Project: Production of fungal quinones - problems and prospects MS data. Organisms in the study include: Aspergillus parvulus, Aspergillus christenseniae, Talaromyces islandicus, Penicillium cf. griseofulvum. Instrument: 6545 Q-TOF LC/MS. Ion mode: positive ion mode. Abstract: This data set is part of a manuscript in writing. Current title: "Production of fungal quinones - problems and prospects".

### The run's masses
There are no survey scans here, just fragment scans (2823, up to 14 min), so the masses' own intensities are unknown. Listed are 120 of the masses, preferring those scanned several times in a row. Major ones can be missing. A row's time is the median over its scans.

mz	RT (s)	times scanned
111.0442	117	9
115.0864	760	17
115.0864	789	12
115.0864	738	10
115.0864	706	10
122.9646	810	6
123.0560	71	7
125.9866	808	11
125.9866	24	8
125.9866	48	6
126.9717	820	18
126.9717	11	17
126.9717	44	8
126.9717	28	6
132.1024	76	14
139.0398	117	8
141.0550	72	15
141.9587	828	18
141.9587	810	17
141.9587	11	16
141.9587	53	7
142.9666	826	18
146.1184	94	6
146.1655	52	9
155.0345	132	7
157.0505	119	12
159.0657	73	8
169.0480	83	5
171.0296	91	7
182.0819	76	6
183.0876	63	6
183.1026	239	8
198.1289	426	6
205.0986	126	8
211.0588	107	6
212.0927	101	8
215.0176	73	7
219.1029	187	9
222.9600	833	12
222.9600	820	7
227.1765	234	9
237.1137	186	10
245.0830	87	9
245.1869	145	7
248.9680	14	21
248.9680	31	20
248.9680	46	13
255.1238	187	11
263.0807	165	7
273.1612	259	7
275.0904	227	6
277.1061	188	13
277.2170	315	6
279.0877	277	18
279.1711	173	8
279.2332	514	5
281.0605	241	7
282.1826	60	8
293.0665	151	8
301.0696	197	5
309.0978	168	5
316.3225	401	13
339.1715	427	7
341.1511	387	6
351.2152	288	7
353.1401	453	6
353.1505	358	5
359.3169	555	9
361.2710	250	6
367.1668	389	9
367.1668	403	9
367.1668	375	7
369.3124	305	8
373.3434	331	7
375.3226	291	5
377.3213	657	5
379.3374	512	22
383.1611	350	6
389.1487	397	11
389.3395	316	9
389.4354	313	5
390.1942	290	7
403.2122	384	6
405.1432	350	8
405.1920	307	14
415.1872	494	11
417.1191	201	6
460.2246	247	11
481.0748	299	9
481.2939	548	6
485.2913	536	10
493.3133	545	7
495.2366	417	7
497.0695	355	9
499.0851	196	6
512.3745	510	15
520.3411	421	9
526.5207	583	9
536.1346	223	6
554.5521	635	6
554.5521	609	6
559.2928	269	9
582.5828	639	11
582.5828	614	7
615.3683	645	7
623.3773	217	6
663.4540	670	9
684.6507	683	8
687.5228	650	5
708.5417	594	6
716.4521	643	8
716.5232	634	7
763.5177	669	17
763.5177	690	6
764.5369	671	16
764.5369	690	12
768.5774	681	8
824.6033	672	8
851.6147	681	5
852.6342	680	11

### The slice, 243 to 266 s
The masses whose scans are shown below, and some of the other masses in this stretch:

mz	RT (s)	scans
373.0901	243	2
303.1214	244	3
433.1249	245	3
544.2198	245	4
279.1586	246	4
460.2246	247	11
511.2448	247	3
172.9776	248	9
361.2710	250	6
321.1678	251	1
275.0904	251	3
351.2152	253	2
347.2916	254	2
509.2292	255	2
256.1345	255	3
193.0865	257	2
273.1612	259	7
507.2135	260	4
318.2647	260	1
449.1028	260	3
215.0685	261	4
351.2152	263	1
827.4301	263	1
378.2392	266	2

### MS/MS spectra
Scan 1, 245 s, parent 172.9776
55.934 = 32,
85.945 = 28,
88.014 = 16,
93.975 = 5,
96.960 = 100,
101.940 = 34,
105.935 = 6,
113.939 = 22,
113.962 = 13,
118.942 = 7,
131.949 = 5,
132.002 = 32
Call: Reads as inorganic or metal-containing ion. Estimated probability 0.80.

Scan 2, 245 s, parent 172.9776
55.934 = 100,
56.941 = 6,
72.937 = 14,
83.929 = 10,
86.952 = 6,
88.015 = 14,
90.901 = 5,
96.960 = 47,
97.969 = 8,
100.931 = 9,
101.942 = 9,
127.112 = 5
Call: Reads as inorganic or metal-containing ion. Estimated probability 0.80.

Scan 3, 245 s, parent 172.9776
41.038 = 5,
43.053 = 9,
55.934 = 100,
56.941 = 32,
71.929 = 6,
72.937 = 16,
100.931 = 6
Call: Reads as inorganic or metal-containing ion. Estimated probability 0.80.

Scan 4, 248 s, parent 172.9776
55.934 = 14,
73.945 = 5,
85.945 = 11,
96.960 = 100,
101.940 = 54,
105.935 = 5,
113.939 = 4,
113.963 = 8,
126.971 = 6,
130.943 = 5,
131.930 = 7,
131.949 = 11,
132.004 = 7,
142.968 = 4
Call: Reads as inorganic or metal-containing ion. Estimated probability 0.80.

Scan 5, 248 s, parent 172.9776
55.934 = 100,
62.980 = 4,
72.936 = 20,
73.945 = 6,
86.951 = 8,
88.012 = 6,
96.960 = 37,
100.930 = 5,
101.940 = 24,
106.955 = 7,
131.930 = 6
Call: Reads as inorganic or metal-containing ion. Estimated probability 0.80.

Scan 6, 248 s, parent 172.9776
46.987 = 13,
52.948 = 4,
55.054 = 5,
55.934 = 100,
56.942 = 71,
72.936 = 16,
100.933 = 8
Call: Reads as inorganic or metal-containing ion. Estimated probability 0.80.

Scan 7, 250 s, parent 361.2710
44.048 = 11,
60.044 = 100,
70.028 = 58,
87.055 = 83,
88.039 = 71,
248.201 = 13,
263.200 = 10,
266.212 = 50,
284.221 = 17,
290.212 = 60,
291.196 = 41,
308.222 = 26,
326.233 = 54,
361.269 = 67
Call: Fragment formulas: 87.055 C3H7N2O+, 60.044 C2H6NO+. Likely formula C18H36N2O5 ([M+H]+, ion C18H37N2O5+). Estimated probability 0.96.

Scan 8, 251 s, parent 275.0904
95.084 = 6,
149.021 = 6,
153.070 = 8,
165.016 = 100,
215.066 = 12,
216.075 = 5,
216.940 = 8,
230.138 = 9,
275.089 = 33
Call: Neutral losses: C2H4O2 to 215.066. Fragments: 215.066 C11H12NaO3+, 165.016 C6H6NaO4+, 153.070 C12H9+, 149.021 C6H6NaO3+, 95.084 C7H11+. Best ion formula, uncertain: C13H16NaO5+. Estimated probability 0.54.

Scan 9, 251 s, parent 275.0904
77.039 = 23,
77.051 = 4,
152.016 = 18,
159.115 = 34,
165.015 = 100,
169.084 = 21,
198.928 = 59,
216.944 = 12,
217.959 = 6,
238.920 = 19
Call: Best ion formula, uncertain: C13H16NaO5+. A better scan would help confirm this. Estimated probability 0.69.

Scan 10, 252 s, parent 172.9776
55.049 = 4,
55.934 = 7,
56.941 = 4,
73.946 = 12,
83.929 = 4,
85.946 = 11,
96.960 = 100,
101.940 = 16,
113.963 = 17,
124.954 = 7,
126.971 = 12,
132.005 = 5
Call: Reads as inorganic or metal-containing ion. Estimated probability 0.80.

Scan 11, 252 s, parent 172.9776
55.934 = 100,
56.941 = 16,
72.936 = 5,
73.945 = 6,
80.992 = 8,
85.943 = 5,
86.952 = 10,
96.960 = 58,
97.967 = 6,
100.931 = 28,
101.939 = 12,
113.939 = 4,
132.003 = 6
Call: Reads as inorganic or metal-containing ion. Estimated probability 0.80.

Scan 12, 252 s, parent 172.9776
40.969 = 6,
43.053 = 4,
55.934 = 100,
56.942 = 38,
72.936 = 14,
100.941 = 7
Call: Reads as inorganic or metal-containing ion. Estimated probability 0.80.

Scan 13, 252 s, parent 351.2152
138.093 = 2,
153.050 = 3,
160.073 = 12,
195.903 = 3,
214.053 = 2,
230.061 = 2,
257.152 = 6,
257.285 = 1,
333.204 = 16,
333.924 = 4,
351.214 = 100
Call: Neutral losses: H2O to 333.204. Ranked ion formulas (unconfirmed): C20H31O5+, score 0.56. Top candidate: [M+H]+ of C20H30O5. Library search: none.

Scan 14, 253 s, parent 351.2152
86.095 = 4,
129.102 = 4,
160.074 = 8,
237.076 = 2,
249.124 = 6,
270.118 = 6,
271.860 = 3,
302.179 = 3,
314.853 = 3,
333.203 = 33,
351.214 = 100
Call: Neutral losses: H2O to 333.203. Small ions: 86.095 C5H12N+. Ranked ion formulas (unconfirmed): C15H31N2O7+, score 0.47. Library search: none.

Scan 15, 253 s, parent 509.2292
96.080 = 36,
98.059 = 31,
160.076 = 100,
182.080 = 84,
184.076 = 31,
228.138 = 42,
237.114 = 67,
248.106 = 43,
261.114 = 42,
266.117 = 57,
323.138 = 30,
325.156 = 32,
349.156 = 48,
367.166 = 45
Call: No confident formula. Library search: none.

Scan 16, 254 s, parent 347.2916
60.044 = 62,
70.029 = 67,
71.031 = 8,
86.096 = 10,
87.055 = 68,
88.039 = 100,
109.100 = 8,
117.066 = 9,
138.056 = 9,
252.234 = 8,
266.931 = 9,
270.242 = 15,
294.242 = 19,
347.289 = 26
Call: Fragment formulas: 294.242 C18H32NO2+, 270.242 C16H32NO2+, 88.039 C3H6NO2+, 87.055 C3H7N2O+, 70.029 C3H4NO+, 60.044 C2H6NO+. Likely formula C18H38N2O4 ([M+H]+, ion C18H39N2O4+). Estimated probability 0.91.

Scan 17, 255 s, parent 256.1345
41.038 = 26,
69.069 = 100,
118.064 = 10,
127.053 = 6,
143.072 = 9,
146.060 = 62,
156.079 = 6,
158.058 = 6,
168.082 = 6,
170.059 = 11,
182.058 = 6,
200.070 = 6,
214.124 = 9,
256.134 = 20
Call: Fragment formulas: 146.060 C9H8NO+, 69.069 C5H9+, 41.038 C3H5+. The ion is C16H18NO2+. Estimated probability 0.99. Class: Indoles and derivatives.

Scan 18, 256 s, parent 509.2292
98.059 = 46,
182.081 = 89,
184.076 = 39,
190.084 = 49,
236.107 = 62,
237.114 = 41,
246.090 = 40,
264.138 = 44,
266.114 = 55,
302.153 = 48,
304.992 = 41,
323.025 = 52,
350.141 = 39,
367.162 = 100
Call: No confident formula. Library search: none.

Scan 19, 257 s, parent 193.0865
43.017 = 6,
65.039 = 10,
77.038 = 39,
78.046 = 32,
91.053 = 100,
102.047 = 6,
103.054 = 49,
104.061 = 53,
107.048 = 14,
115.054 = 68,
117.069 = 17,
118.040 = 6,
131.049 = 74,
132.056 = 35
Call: Assigned product ions: 131.049 C9H7O+, 115.054 C9H7+, 91.053 C7H7+. The ion is C11H13O3+. Estimated probability 1.00.

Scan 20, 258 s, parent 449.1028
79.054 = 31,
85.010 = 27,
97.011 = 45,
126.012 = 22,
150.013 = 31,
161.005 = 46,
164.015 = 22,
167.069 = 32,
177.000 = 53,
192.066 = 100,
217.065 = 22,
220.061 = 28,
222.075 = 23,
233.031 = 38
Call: Likely formula C20H20N2O8S ([M+H]+, ion C20H21N2O8S+). A better scan would help confirm this. Estimated probability 0.92.
Ranked candidates for C20H20N2O8S [M+H]+: Aspergillazine A, COc1ccc2cc(NC(=O)C34CC5(O)C(C=CC(O)C5ON3)S4)c(=O)oc2c1OC: 0.26; COc1ccc2cc(NC(=O)C3=NOC4C(O)C=CC(S)C4(O)C3)c(=O)oc2c1OC: 0.10; other: 0.64

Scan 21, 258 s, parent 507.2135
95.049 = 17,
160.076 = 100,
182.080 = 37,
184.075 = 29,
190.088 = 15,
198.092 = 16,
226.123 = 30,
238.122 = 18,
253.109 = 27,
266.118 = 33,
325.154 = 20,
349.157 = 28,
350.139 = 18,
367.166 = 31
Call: No confident formula. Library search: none.

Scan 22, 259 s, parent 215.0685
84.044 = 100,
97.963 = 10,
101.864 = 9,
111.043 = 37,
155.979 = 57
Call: Best ion formula, uncertain: C6H16O6P+. A better scan would help confirm this. Much of the strong signal is not assigned to this ion.

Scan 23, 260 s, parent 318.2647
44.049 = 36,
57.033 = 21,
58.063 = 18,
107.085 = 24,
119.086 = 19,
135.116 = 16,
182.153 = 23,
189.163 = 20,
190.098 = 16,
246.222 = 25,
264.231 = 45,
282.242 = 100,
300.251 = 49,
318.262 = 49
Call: Assigned ions: 300.251 C17H34NO3+, 282.242 C17H32NO2+, 264.231 C17H30NO+, 246.222 C17H28N+, 107.085 C8H11+, 44.049 C2H6N+. Likely formula C17H35NO4 ([M+H]+, ion C17H36NO4+). Estimated probability 0.78.
Ranked candidates for C17H35NO4 [M+H]+: batzellaside B, CCCCCCCCCC(O)CC1CC(O)C(O)C(CO)N1: 0.32; CCCCCCCCCCCC(O)C1NC(CO)C(O)C1O: 0.09; other: 0.59

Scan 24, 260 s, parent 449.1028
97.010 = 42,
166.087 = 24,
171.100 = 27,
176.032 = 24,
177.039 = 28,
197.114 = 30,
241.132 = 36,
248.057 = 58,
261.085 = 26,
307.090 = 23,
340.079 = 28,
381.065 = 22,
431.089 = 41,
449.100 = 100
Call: Neutral losses: H2O to 431.089. Likely formula C20H20N2O8S ([M+H]+, ion C20H21N2O8S+). A better scan would help confirm this. Estimated probability 0.92.
Ranked candidates for C20H20N2O8S [M+H]+: Aspergillazine A, COc1ccc2cc(NC(=O)C34CC5(O)C(C=CC(O)C5ON3)S4)c(=O)oc2c1OC: 0.26; COc1ccc2cc(NC(=O)C3=NOC4C(O)C=CC(S)C4(O)C3)c(=O)oc2c1OC: 0.10; other: 0.64

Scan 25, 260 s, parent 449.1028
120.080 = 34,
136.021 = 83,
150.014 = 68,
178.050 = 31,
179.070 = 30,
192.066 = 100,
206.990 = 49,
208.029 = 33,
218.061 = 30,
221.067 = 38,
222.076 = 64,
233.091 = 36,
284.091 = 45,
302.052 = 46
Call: Peaks explained: 222.076 C11H12NO4+, 192.066 C10H10NO3+, 136.021 C7H6NS+. Best ion formula, uncertain: C20H21N2O8S+. Estimated probability 0.56.
Ranked candidates for C20H20N2O8S [M+H]+: Aspergillazine A, COc1ccc2cc(NC(=O)C34CC5(O)C(C=CC(O)C5ON3)S4)c(=O)oc2c1OC: 0.39; other: 0.61

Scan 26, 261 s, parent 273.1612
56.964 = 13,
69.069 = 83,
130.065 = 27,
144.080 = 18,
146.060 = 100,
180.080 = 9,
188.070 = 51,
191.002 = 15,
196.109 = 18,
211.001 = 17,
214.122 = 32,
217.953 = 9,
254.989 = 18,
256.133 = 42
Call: Neutral losses: NH3 to 256.133. Assigned product ions: 188.070 C11H10NO2+, 146.060 C9H8NO+, 69.069 C5H9+. Likely formula C16H20N2O2 ([M+H]+, ion C16H21N2O2+). Estimated probability 0.86. Class: Indoles and derivatives.
Ranked candidates for C16H20N2O2 [M+H]+: 2-amino-3-[1-(3-methylbut-2-enyl)indol-3-yl]propanoic acid, CC(C)=CCn1cc(CC(N)C(=O)O)c2ccccc21: 0.05; CC(C)=CCc1cccc2[nH]cc(CC(N)C(=O)O)c12: 0.04; 7-(3-methylbut-2-enyl)-tryptophan, CC(C)=CCc1cccc2c(CC(N)C(=O)O)c[nH]c12: 0.03; R-n-dmat, C=CC(C)(C)n1cc(CC(N)C(=O)O)c2ccccc21: 0.03; other: 0.85

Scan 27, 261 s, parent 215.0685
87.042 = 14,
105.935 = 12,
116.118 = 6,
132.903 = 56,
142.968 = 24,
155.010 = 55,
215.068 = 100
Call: Best ion formula, uncertain: C6H16O6P+. A better scan would help confirm this.

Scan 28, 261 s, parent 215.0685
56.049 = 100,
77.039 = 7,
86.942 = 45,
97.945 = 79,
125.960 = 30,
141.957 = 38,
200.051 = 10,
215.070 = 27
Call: Best ion formula, uncertain: C6H16O6P+. A better scan would help confirm this. Much of the strong signal is not assigned to this ion.

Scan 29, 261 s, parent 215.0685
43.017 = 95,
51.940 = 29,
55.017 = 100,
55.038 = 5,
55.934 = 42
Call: Best ion formula, uncertain: C6H16O6P+. A better scan would help confirm this. Estimated probability 0.69.
Ranked candidates for C6H15O6P [M+H]+: 2-(2-ethoxyethoxy)ethyl dihydrogen phosphate, CCOCCOCCOP(=O)(O)O: 0.34; other: 0.66

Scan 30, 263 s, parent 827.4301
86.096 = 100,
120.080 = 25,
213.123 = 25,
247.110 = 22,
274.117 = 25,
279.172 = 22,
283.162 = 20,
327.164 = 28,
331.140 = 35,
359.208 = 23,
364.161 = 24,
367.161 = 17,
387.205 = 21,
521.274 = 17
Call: Small ions: 120.080 C8H10N+, 86.096 C5H12N+. No confident formula. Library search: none.

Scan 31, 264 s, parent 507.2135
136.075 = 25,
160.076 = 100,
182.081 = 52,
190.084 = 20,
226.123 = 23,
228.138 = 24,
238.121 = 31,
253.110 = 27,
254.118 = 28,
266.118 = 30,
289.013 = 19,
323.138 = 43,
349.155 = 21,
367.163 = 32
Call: No confident formula. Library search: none.

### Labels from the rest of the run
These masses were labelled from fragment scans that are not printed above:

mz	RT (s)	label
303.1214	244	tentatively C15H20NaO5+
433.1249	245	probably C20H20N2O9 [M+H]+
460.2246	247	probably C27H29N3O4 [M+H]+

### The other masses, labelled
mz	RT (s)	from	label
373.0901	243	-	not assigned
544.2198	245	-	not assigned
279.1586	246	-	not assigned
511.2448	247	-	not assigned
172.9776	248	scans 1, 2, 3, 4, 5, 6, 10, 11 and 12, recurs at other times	probably an inorganic or metal-containing ion (perhaps background, or a peak's tail)
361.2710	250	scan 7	probably C18H36N2O5 [M+H]+
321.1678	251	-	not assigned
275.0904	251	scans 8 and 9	tentatively C13H16NaO5+
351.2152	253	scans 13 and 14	not assigned
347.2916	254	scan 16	probably C18H38N2O4 [M+H]+
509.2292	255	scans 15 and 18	not assigned
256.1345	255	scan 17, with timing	probably [M+H-NH3]+ of the molecule that gives 273.1612 (C16H20N2O2)
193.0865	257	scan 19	C11H13O3+
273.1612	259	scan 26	probably C16H20N2O2 [M+H]+
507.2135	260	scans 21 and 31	not assigned
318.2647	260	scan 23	probably C17H35NO4 [M+H]+
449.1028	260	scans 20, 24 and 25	probably C20H20N2O8S [M+H]+
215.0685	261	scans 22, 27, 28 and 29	tentatively C6H16O6P+ (the spectrum may be mixed)
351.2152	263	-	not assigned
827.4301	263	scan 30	not assigned
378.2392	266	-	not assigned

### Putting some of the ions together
- At 259 s, 2 masses probably come from one molecule, C16H20N2O2: 273.1612 [M+H]+ and 256.1345 [M+H-NH3]+.